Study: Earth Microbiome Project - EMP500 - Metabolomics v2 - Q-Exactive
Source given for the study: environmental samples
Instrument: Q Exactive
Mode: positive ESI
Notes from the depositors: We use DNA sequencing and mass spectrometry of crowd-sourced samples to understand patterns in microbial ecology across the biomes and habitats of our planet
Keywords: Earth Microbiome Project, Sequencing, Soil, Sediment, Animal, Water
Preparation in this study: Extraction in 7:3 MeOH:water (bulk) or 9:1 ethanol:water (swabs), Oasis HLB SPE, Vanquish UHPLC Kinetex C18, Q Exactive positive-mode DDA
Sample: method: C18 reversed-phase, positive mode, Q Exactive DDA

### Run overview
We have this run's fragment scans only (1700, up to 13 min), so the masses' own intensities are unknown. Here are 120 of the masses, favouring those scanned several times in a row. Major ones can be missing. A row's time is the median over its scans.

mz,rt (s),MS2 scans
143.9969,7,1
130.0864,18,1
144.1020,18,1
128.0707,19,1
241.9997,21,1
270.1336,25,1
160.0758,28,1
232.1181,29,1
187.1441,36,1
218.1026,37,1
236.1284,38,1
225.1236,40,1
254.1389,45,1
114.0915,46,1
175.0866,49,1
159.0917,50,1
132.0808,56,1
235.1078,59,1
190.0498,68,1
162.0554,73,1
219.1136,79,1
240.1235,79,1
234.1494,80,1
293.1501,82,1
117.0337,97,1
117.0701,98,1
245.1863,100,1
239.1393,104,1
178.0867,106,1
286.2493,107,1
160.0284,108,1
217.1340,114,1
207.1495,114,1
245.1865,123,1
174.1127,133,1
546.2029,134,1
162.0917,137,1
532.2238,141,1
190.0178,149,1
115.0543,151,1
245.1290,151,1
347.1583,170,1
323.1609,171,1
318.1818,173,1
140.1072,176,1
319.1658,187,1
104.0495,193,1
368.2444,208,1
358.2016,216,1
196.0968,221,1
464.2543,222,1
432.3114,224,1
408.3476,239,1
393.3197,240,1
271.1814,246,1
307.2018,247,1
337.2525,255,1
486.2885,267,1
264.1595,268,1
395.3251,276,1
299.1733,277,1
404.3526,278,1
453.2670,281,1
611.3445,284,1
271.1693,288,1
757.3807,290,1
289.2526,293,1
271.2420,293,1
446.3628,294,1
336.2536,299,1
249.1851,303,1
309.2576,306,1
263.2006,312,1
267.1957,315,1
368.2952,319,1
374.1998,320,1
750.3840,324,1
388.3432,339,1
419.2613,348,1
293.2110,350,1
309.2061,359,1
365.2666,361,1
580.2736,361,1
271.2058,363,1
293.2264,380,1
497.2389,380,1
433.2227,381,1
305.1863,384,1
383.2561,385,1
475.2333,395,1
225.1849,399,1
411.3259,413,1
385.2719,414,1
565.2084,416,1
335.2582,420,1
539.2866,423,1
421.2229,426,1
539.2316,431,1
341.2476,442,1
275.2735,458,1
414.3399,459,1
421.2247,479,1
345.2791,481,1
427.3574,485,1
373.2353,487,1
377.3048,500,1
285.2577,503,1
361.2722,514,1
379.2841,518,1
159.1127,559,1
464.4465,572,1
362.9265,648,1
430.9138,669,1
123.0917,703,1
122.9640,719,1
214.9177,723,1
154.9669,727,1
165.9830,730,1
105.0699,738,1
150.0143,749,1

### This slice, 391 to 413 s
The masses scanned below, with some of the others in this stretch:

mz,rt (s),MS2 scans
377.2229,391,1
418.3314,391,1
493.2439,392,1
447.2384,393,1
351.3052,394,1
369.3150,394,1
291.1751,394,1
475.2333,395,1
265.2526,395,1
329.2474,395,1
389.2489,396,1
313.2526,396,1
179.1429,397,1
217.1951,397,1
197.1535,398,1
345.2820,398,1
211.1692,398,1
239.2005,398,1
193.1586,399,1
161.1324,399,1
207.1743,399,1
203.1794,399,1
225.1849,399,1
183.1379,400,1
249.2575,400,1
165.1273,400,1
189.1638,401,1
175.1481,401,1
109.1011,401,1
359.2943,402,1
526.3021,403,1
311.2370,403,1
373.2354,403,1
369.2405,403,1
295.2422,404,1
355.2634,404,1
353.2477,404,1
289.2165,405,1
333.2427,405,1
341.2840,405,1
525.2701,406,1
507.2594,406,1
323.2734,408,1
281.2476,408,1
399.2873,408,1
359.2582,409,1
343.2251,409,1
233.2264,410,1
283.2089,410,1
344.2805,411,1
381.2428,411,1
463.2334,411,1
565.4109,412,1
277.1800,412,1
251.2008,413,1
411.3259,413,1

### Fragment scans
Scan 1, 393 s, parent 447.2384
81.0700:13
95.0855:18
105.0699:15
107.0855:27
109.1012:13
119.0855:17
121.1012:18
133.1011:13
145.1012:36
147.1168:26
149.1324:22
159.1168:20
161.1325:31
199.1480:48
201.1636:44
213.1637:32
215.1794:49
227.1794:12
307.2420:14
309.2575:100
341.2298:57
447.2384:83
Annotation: Low-mass fragments fit 161.1325 C12H17+, 149.1324 C11H17+, 147.1168 C11H15+, 145.1012 C11H13+, 107.0855 C8H11+.

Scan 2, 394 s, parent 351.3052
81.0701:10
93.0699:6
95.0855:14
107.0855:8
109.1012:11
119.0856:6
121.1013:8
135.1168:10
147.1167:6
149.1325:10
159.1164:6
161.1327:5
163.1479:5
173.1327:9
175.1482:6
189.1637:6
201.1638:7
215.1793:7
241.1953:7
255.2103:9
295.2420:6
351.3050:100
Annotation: Neutral losses: C4H8 to 295.2420. Peaks explained: 255.2103 C19H27+, 149.1325 C11H17+, 135.1168 C10H15+, 109.1012 C8H13+, 95.0855 C7H11+, 81.0701 C6H9+. Best ion formula, uncertain: C26H39+. (p = 0.74)

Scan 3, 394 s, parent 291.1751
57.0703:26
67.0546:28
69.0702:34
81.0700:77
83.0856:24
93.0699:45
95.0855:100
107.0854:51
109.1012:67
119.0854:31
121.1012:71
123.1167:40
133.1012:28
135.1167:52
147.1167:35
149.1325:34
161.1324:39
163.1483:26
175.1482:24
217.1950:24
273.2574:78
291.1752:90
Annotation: Best ion formula, uncertain: C21H23O+. Another ion of the same compound would help confirm this. (p = 0.71)

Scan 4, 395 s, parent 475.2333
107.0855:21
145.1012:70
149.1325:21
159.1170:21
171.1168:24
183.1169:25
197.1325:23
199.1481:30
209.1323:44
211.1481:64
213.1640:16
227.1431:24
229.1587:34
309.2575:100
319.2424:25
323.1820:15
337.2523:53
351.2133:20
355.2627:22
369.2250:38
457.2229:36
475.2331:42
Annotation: Fragment formulas: 457.2229 C26H33O7+, 309.2575 C23H33+, 229.1587 C16H21O+, 211.1481 C16H19+, 209.1323 C16H17+, 145.1012 C11H13+. Level 4: C26H35O8+.

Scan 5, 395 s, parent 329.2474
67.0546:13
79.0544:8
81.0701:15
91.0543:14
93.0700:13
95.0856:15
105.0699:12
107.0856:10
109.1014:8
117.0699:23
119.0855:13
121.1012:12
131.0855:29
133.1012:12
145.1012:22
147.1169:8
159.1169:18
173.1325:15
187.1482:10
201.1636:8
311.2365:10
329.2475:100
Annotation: Neutral losses: H2O to 311.2365. Fragments: 131.0855 C10H11+, 117.0699 C9H9+. Probably FA 22:5;O, C22H34O3, as [M+H-H2O]+. (p = 0.84)

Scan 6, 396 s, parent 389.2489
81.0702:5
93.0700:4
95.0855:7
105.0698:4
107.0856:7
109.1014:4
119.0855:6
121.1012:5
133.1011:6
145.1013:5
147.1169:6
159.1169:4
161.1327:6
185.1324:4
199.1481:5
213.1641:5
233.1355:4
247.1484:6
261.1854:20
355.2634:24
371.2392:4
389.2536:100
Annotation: Neutral losses: H2O to 371.2392. Low-mass fragments fit 161.1327 C12H17+, 147.1169 C11H15+, 133.1011 C10H13+, 107.0856 C8H11+, 95.0855 C7H11+.

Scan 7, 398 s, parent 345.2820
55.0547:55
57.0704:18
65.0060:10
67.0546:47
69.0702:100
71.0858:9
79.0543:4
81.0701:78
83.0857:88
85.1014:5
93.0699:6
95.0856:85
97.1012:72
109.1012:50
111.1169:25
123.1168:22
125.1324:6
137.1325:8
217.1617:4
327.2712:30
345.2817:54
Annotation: Assigned product ions: 83.0857 C6H11+, 69.0702 C5H9+. Ion C20H41O2S+; neutral C20H40O2S, RDBE 1; structure open.

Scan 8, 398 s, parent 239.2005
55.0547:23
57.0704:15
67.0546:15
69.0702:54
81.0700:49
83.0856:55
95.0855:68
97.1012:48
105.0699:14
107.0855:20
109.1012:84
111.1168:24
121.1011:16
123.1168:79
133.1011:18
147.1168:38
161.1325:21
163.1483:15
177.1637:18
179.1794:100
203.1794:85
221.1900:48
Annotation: Fragment formulas: 203.1794 C15H23+, 179.1794 C13H23+, 123.1168 C9H15+, 109.1012 C8H13+, 95.0855 C7H11+, 83.0856 C6H11+. The ion is C15H27O2+. (p = 1.00)

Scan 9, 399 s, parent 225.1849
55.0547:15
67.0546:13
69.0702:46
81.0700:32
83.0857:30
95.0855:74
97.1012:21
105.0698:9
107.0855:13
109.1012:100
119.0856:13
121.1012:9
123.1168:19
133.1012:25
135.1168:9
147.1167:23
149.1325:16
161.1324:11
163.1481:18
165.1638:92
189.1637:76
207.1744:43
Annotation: Peaks explained: 165.1638 C12H21+, 109.1012 C8H13+. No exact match. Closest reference: 5-hydroxyculmorin, CC1(C)C(O)CCC2(C)C3C(O)CC2(C)C(O)C31 ([M+H-H2O]+ 237.1849), shifted by -12.0000 (-C). Ion formula C14H25O2+. The link is tentative.

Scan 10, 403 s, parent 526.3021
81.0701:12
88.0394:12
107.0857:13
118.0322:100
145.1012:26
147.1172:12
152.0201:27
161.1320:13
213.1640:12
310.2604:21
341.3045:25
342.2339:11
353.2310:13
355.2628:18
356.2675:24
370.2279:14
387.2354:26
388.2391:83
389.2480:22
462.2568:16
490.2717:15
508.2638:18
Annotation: Low-mass fragments fit 161.1320 C12H17+, 145.1012 C11H13+, 107.0857 C8H11+, 88.0394 C3H6NO2+, 81.0701 C6H9+.

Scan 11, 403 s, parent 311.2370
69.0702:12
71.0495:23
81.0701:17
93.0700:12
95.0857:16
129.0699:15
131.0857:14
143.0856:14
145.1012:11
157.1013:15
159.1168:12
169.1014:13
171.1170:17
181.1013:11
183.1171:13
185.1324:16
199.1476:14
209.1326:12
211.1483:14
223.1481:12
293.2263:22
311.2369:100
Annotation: Neutral losses: H2O to 293.2263. Assigned ions: 293.2263 C22H29+, 171.1170 C13H15+, 81.0701 C6H9+, 71.0495 C4H7O+. Tentatively the lipid FA 22:6 (C22H32O2, [M+H-H2O]+). (p = 0.50)

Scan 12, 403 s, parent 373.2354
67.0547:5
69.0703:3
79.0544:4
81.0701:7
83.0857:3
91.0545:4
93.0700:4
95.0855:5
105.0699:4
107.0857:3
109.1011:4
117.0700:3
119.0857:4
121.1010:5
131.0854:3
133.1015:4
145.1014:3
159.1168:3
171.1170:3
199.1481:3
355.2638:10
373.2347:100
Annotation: Assigned ions: 109.1011 C8H13+, 105.0699 C8H9+, 95.0855 C7H11+, 93.0700 C7H9+, 81.0701 C6H9+, 67.0547 C5H7+. Best ion formula, uncertain: C21H34NaO4+. (p = 0.84)

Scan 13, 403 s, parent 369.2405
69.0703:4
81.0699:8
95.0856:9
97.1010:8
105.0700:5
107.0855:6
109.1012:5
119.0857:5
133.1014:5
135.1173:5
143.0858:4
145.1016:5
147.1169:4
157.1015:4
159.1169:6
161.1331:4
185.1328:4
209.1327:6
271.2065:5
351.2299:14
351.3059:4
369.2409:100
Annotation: Peaks explained: 351.2299 C22H32NaO2+, 95.0856 C7H11+. Ion C22H34NaO3+, likely [M+Na]+ of C22H34O3; structure open. (p = 0.92).
Possible structures for C22H34O3 [M+Na]+ (probability):
  CC(=O)C1(O)C(C)CC2C3CC=C4CC(O)CCC4(C)C3CCC21C: 0.07
  C=C1C(=CC=C2CCCC3(C)C2CCC3C(C)CO)CC(O)CC1O: 0.07
  3Beta-Hydroxy-23,24-Bisnorchol-5-Enic Acid, CC(C(=O)O)C1CCC2C3CC=C4CC(O)CCC4(C)C3CCC12C: 0.06
  CC(C=O)C1CCC2C3C(O)C=C4CC(O)CCC4(C)C3CCC12C: 0.04
  other: 0.76

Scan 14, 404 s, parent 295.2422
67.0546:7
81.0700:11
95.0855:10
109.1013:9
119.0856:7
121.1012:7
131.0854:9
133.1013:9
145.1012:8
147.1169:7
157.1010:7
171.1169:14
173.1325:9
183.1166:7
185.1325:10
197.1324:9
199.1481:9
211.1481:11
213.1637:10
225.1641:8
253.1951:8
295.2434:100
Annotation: Fragment formulas: 213.1637 C16H21+, 211.1481 C16H19+, 185.1325 C14H17+, 171.1169 C13H15+, 95.0855 C7H11+, 81.0700 C6H9+. The ion is C22H31+. (p = 0.92)

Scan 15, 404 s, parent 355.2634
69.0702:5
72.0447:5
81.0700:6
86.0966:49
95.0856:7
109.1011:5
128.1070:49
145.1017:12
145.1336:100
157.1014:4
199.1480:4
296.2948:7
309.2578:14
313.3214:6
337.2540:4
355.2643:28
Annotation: Neutral losses: CH2O2 to 309.2578. Low-mass fragments fit 145.1336 C7H17N2O+, 145.1017 C11H13+, 128.1070 C7H14NO+, 95.0856 C7H11+, 86.0966 C5H12N+. Often a marker: 86.0966 (leucine or isoleucine immonium); isomers are possible.

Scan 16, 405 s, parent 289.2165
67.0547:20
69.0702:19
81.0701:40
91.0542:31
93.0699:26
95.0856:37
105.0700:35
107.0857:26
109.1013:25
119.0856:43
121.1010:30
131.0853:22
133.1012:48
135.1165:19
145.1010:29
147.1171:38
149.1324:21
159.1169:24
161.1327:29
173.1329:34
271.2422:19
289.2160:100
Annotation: Peaks explained: 147.1171 C11H15+, 133.1012 C10H13+, 119.0856 C9H11+, 81.0701 C6H9+. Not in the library, but it fragments like FA 20:5 ethyl ester offset by -42.0470 = -C3H6. Ion C19H29O2+, neutral C19H28O2. Suggests C3H6 fewer (shorter chain). The formula is firmer than the structure.

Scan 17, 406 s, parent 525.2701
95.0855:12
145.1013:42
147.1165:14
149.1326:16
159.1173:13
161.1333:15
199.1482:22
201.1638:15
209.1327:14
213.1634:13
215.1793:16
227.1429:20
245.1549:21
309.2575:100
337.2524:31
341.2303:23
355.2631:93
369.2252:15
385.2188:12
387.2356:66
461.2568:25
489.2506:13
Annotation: Neutral losses: C12H20O10 to 201.1638. Low-mass fragments fit 159.1173 C12H15+, 149.1326 C11H17+, 147.1165 C11H15+, 145.1013 C11H13+, 95.0855 C7H11+.

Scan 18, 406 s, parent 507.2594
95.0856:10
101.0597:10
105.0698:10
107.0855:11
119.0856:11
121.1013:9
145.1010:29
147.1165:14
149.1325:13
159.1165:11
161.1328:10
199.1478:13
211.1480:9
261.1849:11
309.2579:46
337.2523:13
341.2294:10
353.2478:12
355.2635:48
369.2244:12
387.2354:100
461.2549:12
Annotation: Neutral losses: CH2O2 to 461.2549. Low-mass fragments fit 159.1165 C12H15+, 149.1325 C11H17+, 147.1165 C11H15+, 145.1010 C11H13+, 119.0856 C9H11+. Tentative formulas, best first: C28H43O4S2+ 0.20.

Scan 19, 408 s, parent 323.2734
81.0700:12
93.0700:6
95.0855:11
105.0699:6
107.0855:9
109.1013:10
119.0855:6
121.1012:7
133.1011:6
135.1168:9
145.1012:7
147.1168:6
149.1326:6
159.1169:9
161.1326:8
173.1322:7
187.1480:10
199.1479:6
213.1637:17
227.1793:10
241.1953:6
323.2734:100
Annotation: Peaks explained: 227.1793 C17H23+, 213.1637 C16H21+, 187.1480 C14H19+, 109.1013 C8H13+, 95.0855 C7H11+, 81.0700 C6H9+. The ion is C24H35+. (p = 0.94)

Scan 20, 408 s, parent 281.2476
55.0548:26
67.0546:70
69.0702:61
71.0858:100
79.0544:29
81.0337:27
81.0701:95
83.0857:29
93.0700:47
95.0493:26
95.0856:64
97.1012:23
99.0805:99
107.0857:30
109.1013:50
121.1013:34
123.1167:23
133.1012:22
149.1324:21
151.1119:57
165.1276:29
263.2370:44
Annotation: Fragments: 99.0805 C6H11O+, 95.0856 C7H11+, 81.0701 C6H9+, 71.0858 C5H11+, 69.0702 C5H9+, 67.0546 C5H7+. Level 3: C18H32O2 | [M+H]+ | FA 18:2 or isomer. The isomer Chaulmoogric Acid fits about as well. Class: fatty acid.

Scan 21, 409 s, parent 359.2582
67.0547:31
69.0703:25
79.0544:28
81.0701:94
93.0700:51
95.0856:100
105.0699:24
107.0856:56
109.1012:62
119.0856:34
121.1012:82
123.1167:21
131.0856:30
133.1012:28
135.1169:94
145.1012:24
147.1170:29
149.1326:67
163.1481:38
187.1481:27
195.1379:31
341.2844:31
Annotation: The ion is C23H35O3+. This scan alone may not settle the call. (p = 0.95)

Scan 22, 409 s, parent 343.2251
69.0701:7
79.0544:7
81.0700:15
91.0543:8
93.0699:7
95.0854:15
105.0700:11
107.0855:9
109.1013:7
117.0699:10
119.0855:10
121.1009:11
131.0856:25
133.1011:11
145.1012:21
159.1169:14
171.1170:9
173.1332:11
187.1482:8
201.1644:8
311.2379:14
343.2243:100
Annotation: The ion is C20H32NaO3+. Another ion of the same compound would help confirm this. (p = 0.92)

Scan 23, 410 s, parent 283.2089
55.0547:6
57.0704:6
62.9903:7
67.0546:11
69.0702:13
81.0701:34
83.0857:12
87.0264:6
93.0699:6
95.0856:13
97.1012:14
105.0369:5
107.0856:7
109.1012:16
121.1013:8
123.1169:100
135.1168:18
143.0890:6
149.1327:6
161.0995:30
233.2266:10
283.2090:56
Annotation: Assigned ions: 161.0995 C8H17OS+, 135.1168 C10H15+, 123.1169 C9H15+, 109.1012 C8H13+, 97.1012 C7H13+, 81.0701 C6H9+. Best ion formula, uncertain: C17H31OS+. (p = 0.61)

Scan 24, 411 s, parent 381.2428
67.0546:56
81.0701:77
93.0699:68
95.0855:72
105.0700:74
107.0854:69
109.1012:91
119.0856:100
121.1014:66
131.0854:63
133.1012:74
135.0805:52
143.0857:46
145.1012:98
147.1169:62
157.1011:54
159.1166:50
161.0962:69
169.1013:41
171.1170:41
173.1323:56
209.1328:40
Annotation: Assigned product ions: 145.1012 C11H13+, 119.0856 C9H11+, 109.1012 C8H13+. The ion is C25H33O3+. (p = 0.99)

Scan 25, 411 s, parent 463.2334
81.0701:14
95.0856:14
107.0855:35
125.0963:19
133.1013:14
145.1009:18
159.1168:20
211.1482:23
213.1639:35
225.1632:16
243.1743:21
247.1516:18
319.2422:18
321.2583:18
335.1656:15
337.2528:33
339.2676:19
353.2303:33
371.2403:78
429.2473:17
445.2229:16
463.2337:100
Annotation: Neutral losses: H2O to 445.2229. Low-mass fragments fit 159.1168 C12H15+, 145.1009 C11H13+, 133.1013 C10H13+, 125.0963 C8H13O+, 107.0855 C8H11+. Tentative formulas, best first: C26H39O3S2+ 0.19.

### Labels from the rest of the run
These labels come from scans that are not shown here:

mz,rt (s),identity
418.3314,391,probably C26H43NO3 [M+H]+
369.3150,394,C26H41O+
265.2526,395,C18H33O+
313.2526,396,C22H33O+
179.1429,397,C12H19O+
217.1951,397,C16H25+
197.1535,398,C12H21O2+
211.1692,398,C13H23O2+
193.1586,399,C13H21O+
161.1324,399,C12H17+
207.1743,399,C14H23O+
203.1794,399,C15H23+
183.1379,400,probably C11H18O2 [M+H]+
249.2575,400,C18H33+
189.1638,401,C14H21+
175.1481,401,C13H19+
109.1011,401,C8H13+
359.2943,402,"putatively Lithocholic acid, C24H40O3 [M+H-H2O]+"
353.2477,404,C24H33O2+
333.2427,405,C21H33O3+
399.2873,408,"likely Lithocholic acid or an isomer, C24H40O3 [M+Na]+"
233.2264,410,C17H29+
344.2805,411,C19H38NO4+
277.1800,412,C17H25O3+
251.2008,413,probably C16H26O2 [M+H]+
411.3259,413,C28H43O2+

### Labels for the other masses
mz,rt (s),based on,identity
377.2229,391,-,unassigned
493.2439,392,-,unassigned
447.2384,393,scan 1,unassigned
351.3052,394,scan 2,tentatively C26H39+
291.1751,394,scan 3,tentatively C21H23O+
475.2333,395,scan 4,C26H35O8+
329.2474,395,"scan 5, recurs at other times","likely FA 22:5;O, C22H34O3 [M+H-H2O]+ (perhaps background, or a peak's tail)"
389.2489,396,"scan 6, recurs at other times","unassigned (perhaps background, or a peak's tail)"
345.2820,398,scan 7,C20H41O2S+
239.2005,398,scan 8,C15H27O2+
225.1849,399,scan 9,C14H25O2+
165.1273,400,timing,probably [M+H-H2O]+ of the molecule that gives 183.1379 (C11H18O2)
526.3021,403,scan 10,unassigned
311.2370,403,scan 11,"tentatively FA 22:6, C22H32O2 [M+H-H2O]+"
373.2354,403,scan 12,tentatively C21H34NaO4+
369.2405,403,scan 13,probably C22H34O3 [M+Na]+
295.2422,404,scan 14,C22H31+
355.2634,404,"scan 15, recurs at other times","unassigned (perhaps background, or a peak's tail)"
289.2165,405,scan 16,C19H29O2+
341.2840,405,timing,probably [M+H-2H2O]+ of the molecule that gives 359.2943 (putatively Lithocholic acid)
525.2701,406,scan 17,unassigned
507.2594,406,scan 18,unassigned
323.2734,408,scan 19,C24H35+
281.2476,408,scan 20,"tentatively FA 18:2 or an isomer, C18H32O2 [M+H]+"
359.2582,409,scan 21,probably C23H35O3+
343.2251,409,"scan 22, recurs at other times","probably C20H32NaO3+ (perhaps background, or a peak's tail)"
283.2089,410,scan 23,tentatively C17H31OS+
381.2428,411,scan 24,C25H33O3+
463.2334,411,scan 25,unassigned
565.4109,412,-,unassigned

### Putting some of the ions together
- At 400 s, 2 masses probably come from one molecule, C11H18O2: 183.1379 [M+H]+ and 165.1273 [M+H-H2O]+.
- At 402 s, 2 masses probably come from one molecule, putatively Lithocholic acid (C24H40O3): 359.2943 [M+H-H2O]+ and 341.2840 [M+H-2H2O]+.